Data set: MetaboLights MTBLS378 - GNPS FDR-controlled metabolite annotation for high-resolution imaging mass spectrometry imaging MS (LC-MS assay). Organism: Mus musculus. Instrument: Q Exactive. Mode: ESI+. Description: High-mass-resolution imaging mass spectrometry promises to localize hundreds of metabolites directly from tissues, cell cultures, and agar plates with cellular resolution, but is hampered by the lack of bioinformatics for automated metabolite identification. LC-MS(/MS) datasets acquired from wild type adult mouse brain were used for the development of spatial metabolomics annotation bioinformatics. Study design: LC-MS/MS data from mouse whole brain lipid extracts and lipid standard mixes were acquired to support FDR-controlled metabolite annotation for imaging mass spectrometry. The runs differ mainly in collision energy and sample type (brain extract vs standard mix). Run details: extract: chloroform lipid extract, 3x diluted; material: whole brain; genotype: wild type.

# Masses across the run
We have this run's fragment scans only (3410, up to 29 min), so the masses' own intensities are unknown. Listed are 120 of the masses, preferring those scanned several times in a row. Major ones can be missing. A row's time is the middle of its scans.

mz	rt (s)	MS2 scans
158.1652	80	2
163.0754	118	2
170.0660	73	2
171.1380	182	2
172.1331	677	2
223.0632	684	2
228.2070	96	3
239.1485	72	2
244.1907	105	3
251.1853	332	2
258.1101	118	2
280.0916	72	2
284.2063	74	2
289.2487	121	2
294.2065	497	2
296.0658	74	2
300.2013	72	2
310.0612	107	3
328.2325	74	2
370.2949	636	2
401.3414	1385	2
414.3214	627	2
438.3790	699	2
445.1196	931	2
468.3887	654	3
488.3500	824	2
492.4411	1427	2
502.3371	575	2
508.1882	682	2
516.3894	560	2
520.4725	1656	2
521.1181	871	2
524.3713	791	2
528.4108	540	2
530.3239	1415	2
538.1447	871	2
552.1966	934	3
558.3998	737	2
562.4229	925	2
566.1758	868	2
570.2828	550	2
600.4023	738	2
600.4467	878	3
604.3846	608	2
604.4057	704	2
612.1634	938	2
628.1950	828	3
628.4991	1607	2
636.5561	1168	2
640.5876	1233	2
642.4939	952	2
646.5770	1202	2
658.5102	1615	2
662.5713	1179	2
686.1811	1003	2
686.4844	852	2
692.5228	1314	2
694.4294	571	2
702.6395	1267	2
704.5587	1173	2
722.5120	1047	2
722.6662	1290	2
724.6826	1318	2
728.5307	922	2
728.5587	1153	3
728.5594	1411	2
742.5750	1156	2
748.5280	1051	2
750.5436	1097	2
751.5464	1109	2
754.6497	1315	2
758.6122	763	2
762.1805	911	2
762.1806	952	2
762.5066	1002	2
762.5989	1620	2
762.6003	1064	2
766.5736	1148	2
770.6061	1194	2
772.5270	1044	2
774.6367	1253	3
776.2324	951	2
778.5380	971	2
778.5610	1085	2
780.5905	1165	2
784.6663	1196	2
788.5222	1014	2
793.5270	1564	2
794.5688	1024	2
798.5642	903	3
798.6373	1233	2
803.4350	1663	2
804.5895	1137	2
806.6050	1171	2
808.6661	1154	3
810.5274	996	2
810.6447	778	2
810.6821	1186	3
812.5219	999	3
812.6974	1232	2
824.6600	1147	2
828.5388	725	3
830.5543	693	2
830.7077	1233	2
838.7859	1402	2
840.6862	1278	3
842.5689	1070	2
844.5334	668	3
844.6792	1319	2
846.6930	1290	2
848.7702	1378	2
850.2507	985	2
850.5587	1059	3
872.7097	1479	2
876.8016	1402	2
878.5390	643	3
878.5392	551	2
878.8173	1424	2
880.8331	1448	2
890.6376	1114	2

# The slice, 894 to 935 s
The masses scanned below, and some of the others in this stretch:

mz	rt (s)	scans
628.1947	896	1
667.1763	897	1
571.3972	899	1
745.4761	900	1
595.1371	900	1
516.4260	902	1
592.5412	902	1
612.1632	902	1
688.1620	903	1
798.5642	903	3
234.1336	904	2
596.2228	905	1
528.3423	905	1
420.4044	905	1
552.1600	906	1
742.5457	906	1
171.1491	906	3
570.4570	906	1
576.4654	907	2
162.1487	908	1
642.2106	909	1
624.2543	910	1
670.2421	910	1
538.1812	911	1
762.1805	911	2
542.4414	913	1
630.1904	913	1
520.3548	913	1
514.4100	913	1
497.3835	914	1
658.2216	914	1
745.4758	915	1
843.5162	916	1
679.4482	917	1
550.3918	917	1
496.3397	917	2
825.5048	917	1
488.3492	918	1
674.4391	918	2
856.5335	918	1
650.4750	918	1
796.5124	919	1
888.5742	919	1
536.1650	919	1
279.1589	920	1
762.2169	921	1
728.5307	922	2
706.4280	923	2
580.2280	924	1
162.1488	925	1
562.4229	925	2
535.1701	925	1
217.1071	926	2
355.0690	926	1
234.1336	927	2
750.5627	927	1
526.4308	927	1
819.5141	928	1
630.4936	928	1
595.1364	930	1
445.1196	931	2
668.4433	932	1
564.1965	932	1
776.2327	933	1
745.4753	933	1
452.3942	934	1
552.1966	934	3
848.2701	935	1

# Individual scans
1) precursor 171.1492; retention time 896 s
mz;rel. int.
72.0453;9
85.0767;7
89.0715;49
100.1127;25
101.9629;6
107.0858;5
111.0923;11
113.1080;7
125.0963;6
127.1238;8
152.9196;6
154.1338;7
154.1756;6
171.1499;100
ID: Likely formula C9H18N2O ([M+H]+, ion C9H19N2O+).
Structure candidates for C9H18N2O [M+H]+, most likely first: 2-amino-N-cyclohexylpropanamide, CC(N)C(=O)NC1CCCCC1 18%; 1-Cyclohexyl-3-ethylurea, CCNC(=O)NC1CCCCC1 11%; 3-Cyclohexyl-1,1-dimethylurea, CN(C)C(=O)NC1CCCCC1 7%; none of these 64%

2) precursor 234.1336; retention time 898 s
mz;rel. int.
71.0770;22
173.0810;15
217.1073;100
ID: [M+NH4]+ of C10H16O5: Lactone G (AA-DEG), O=C1CCCCC(=O)OCCOCCO1, or an isomer much like it.
Structure candidates for C10H16O5 [M+NH4]+, most likely first: Lactone G (AA-DEG), O=C1CCCCC(=O)OCCOCCO1 45%; none of these 55%

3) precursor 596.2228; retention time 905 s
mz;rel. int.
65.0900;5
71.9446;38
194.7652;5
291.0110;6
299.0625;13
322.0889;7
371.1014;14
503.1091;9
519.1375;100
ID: Likely siloxane background ion. This scan alone may not settle the call.

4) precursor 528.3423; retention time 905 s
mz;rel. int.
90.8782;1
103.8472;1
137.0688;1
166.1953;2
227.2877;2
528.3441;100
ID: The ion is C26H52NNaO6P+. This scan alone may not settle the call.

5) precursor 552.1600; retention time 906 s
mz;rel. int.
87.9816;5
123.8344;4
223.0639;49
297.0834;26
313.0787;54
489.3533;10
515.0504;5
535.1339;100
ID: Likely siloxane background ion.

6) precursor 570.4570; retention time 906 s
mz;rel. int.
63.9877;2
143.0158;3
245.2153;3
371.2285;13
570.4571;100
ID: Ion formula probably C29H64NO9+. This scan alone may not settle the call.

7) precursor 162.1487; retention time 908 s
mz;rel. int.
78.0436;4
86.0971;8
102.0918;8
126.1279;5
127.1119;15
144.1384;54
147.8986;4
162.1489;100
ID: The ion is C8H20NO2+.

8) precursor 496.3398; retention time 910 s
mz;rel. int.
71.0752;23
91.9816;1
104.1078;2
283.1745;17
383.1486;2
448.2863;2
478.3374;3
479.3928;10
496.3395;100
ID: The ion is C24H51NO7P+. This scan alone may not settle the call.

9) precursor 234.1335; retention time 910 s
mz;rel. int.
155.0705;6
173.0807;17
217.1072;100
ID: [M+NH4]+ of C10H16O5: Lactone G (AA-DEG), O=C1CCCCC(=O)OCCOCCO1, or an isomer much like it.
Structure candidates for C10H16O5 [M+NH4]+, most likely first: Lactone G (AA-DEG), O=C1CCCCC(=O)OCCOCCO1 46%; none of these 54%

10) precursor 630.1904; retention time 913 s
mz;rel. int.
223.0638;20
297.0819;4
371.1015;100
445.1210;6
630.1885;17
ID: Likely siloxane background ion. This scan alone may not settle the call.

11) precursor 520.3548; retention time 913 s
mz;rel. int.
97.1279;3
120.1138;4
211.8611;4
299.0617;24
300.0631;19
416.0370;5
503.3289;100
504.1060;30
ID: Neutral losses: NH3 to 503.3289. Ion formula probably C30H51NO4P+. This ion alone may not settle the call.

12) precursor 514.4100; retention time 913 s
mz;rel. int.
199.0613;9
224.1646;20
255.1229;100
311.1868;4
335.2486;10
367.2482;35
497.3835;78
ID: Neutral losses: NH3 to 497.3835. Ion formula probably C29H56NO6+. This scan alone may not settle the call.

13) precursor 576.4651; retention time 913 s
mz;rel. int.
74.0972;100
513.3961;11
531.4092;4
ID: Low-mass fragments fit 74.0972 C4H12N+. Formula candidates: C35H62NO5+ 0.26. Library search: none.

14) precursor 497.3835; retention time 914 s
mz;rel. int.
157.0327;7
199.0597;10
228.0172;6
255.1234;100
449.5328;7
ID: Likely formula C29H52O6 ([M+H]+, ion C29H53O6+). This scan alone may not settle the call.

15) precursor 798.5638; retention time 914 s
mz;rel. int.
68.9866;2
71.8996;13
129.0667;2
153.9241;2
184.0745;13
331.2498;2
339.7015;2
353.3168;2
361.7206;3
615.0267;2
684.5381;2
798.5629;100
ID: Ion formula probably C44H81NO9P+.

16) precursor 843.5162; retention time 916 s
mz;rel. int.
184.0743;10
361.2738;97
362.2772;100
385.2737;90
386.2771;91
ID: Likely formula C48H75O10P ([M+H]+, ion C48H76O10P+).

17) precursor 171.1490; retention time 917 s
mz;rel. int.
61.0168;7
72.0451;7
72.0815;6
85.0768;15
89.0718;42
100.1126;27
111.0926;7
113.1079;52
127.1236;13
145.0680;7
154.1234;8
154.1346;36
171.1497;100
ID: Neutral losses: NH3 to 154.1234. Likely formula C9H18N2O ([M+H]+, ion C9H19N2O+).

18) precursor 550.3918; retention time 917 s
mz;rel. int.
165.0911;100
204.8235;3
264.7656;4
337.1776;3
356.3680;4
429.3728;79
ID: Formula candidates: C35H52NO4+ 0.13. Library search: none.

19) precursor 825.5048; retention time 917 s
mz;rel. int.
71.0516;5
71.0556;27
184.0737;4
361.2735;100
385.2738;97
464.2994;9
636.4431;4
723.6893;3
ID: Ion formula probably C48H74O9P+. This ion alone may not settle the call.

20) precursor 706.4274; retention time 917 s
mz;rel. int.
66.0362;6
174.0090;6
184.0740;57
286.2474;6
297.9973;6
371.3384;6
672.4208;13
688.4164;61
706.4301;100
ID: Neutral losses: H2O to 688.4164. Ion formula probably C35H65NO11P+.

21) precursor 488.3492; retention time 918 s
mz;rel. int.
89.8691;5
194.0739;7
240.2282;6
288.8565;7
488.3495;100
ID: Ion formula probably C26H51NO5P+. This scan alone may not settle the call.

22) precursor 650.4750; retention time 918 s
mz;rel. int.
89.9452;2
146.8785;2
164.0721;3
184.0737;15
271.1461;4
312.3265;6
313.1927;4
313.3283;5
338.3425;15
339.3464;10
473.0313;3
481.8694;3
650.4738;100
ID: PC 26:0, C34H68NO8P, [M+H]+; phosphatidylcholine by its class-specific fragments.

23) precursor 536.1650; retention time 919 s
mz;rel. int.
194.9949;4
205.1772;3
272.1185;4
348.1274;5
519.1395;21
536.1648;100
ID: Likely siloxane background ion. This scan alone may not settle the call.

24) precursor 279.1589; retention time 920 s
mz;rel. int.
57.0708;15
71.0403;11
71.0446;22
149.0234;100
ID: Tentatively Dibutyl phthalate, CCCCOC(=O)c1ccccc1C(=O)OCCCC or a related isomer (C16H22O4, [M+H]+).

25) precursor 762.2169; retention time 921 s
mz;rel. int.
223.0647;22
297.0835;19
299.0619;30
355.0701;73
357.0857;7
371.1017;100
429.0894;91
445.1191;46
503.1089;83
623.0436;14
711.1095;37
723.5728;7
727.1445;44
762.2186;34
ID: Likely siloxane background ion.

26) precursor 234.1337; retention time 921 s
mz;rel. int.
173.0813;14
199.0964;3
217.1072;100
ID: [M+NH4]+ of C10H16O5: Lactone G (AA-DEG), O=C1CCCCC(=O)OCCOCCO1, or an isomer much like it.
Structure candidates for C10H16O5 [M+NH4]+, most likely first: Lactone G (AA-DEG), O=C1CCCCC(=O)OCCOCCO1 46%; none of these 54%

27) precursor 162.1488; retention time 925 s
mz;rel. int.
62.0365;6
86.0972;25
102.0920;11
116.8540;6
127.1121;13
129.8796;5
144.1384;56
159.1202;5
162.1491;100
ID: The ion is C8H20NO2+.

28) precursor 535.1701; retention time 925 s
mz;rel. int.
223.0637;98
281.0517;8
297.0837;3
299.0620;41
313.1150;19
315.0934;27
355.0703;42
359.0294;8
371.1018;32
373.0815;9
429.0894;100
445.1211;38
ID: Likely siloxane background ion.

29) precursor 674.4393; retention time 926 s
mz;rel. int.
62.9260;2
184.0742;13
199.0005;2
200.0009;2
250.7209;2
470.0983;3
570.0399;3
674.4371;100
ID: Tentatively the lipid PS O-29:3 (C35H64NO9P, [M+H]+).

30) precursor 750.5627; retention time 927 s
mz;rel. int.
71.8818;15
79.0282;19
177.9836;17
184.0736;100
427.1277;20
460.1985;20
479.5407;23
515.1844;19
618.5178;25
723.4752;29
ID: Neutral losses: C5H8O4 to 618.5178. Ion formula probably C40H81NO9P+.

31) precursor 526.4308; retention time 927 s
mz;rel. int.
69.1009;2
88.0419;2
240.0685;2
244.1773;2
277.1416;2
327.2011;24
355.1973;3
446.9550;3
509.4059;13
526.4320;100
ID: Neutral losses: NH3 to 509.4059. Likely formula C27H56O8 ([M+NH4]+, ion C27H60NO8+). This scan alone may not settle the call.

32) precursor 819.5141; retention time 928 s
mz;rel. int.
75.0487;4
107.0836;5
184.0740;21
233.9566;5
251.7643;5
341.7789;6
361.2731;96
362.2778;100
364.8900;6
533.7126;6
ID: Ion formula probably C46H76O10P+. This scan alone may not settle the call.

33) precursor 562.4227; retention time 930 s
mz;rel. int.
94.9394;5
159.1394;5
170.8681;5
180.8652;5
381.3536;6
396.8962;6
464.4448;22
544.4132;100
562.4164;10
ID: Neutral losses: H2O to 544.4132, H3PO4 to 464.4448. Tentatively the lipid CerP 30:1;O2 (C30H60NO6P, [M+H]+). This scan alone may not settle the call.

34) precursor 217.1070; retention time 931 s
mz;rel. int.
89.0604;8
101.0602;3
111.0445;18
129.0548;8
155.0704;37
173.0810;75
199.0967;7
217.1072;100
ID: The ion is C10H17O5+.

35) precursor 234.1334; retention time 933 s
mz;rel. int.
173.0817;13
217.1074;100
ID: The ion is C10H20NO5+.

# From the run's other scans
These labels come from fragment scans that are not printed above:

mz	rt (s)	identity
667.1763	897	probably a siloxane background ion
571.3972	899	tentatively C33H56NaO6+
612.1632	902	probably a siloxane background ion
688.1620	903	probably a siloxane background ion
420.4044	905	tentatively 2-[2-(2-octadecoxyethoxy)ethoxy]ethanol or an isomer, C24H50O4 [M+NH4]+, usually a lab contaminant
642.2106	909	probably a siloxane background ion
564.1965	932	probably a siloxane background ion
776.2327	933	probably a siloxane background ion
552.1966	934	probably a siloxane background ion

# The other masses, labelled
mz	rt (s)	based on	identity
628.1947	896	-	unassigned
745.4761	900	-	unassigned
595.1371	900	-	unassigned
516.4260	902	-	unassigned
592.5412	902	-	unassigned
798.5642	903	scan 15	tentatively C44H81NO9P+
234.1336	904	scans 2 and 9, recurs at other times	Lactone G (AA-DEG) or an isomer, C10H16O5 [M+NH4]+, usually a lab contaminant (perhaps background, or a peak's tail)
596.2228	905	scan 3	probably a siloxane background ion
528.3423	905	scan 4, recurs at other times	probably C26H52NNaO6P+ (perhaps background, or a peak's tail)
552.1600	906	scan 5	probably a siloxane background ion
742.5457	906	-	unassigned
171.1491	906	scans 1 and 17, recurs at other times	probably C9H18N2O [M+H]+ (perhaps background, or a peak's tail)
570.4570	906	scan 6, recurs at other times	tentatively C29H64NO9+ (perhaps background, or a peak's tail)
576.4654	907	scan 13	unassigned
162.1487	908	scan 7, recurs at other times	C8H20NO2+ (perhaps background, or a peak's tail)
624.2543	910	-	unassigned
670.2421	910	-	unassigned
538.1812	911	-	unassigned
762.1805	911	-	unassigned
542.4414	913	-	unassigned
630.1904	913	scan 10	probably a siloxane background ion
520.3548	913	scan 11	tentatively C30H51NO4P+
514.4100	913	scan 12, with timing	probably [M+NH4]+ of the molecule that gives 497.3835 (C29H52O6)
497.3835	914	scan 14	probably C29H52O6 [M+H]+
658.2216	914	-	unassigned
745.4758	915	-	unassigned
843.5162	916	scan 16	probably C48H75O10P [M+H]+
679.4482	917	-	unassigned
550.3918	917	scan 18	unassigned
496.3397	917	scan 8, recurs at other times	probably C24H51NO7P+ (perhaps background, or a peak's tail)
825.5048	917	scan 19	tentatively C48H74O9P+
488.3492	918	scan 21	tentatively C26H51NO5P+
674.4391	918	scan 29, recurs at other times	tentatively PS O-29:3, C35H64NO9P [M+H]+ (perhaps background, or a peak's tail)
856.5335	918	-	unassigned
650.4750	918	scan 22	PC 26:0, C34H68NO8P [M+H]+
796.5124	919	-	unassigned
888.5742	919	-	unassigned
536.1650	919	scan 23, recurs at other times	probably a siloxane background ion (perhaps background, or a peak's tail)
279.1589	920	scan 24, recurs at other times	tentatively Dibutyl phthalate or an isomer, C16H22O4 [M+H]+, usually a lab contaminant (perhaps background, or a peak's tail)
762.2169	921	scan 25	probably a siloxane background ion
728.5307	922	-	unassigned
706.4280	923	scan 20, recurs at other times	tentatively C35H65NO11P+ (perhaps background, or a peak's tail)
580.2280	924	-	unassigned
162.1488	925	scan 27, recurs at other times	C8H20NO2+ (perhaps background, or a peak's tail)
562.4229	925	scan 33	tentatively CerP 30:1;O2, C30H60NO6P [M+H]+, often an added standard
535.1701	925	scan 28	probably a siloxane background ion
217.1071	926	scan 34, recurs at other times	C10H17O5+ (perhaps background, or a peak's tail)
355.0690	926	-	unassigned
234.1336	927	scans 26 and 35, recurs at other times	Lactone G (AA-DEG) or an isomer, C10H16O5 [M+NH4]+, usually a lab contaminant (perhaps background, or a peak's tail)
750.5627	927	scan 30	tentatively C40H81NO9P+
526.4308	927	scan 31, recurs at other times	probably C27H56O8 [M+NH4]+ (perhaps background, or a peak's tail)
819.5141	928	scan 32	tentatively C46H76O10P+
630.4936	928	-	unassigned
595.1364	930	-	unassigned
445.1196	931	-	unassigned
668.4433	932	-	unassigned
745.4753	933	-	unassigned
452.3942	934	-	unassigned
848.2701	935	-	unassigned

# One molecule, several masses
- At 914 s, 2 masses probably come from one molecule, C29H52O6: 497.3835 [M+H]+ and 514.4100 [M+NH4]+.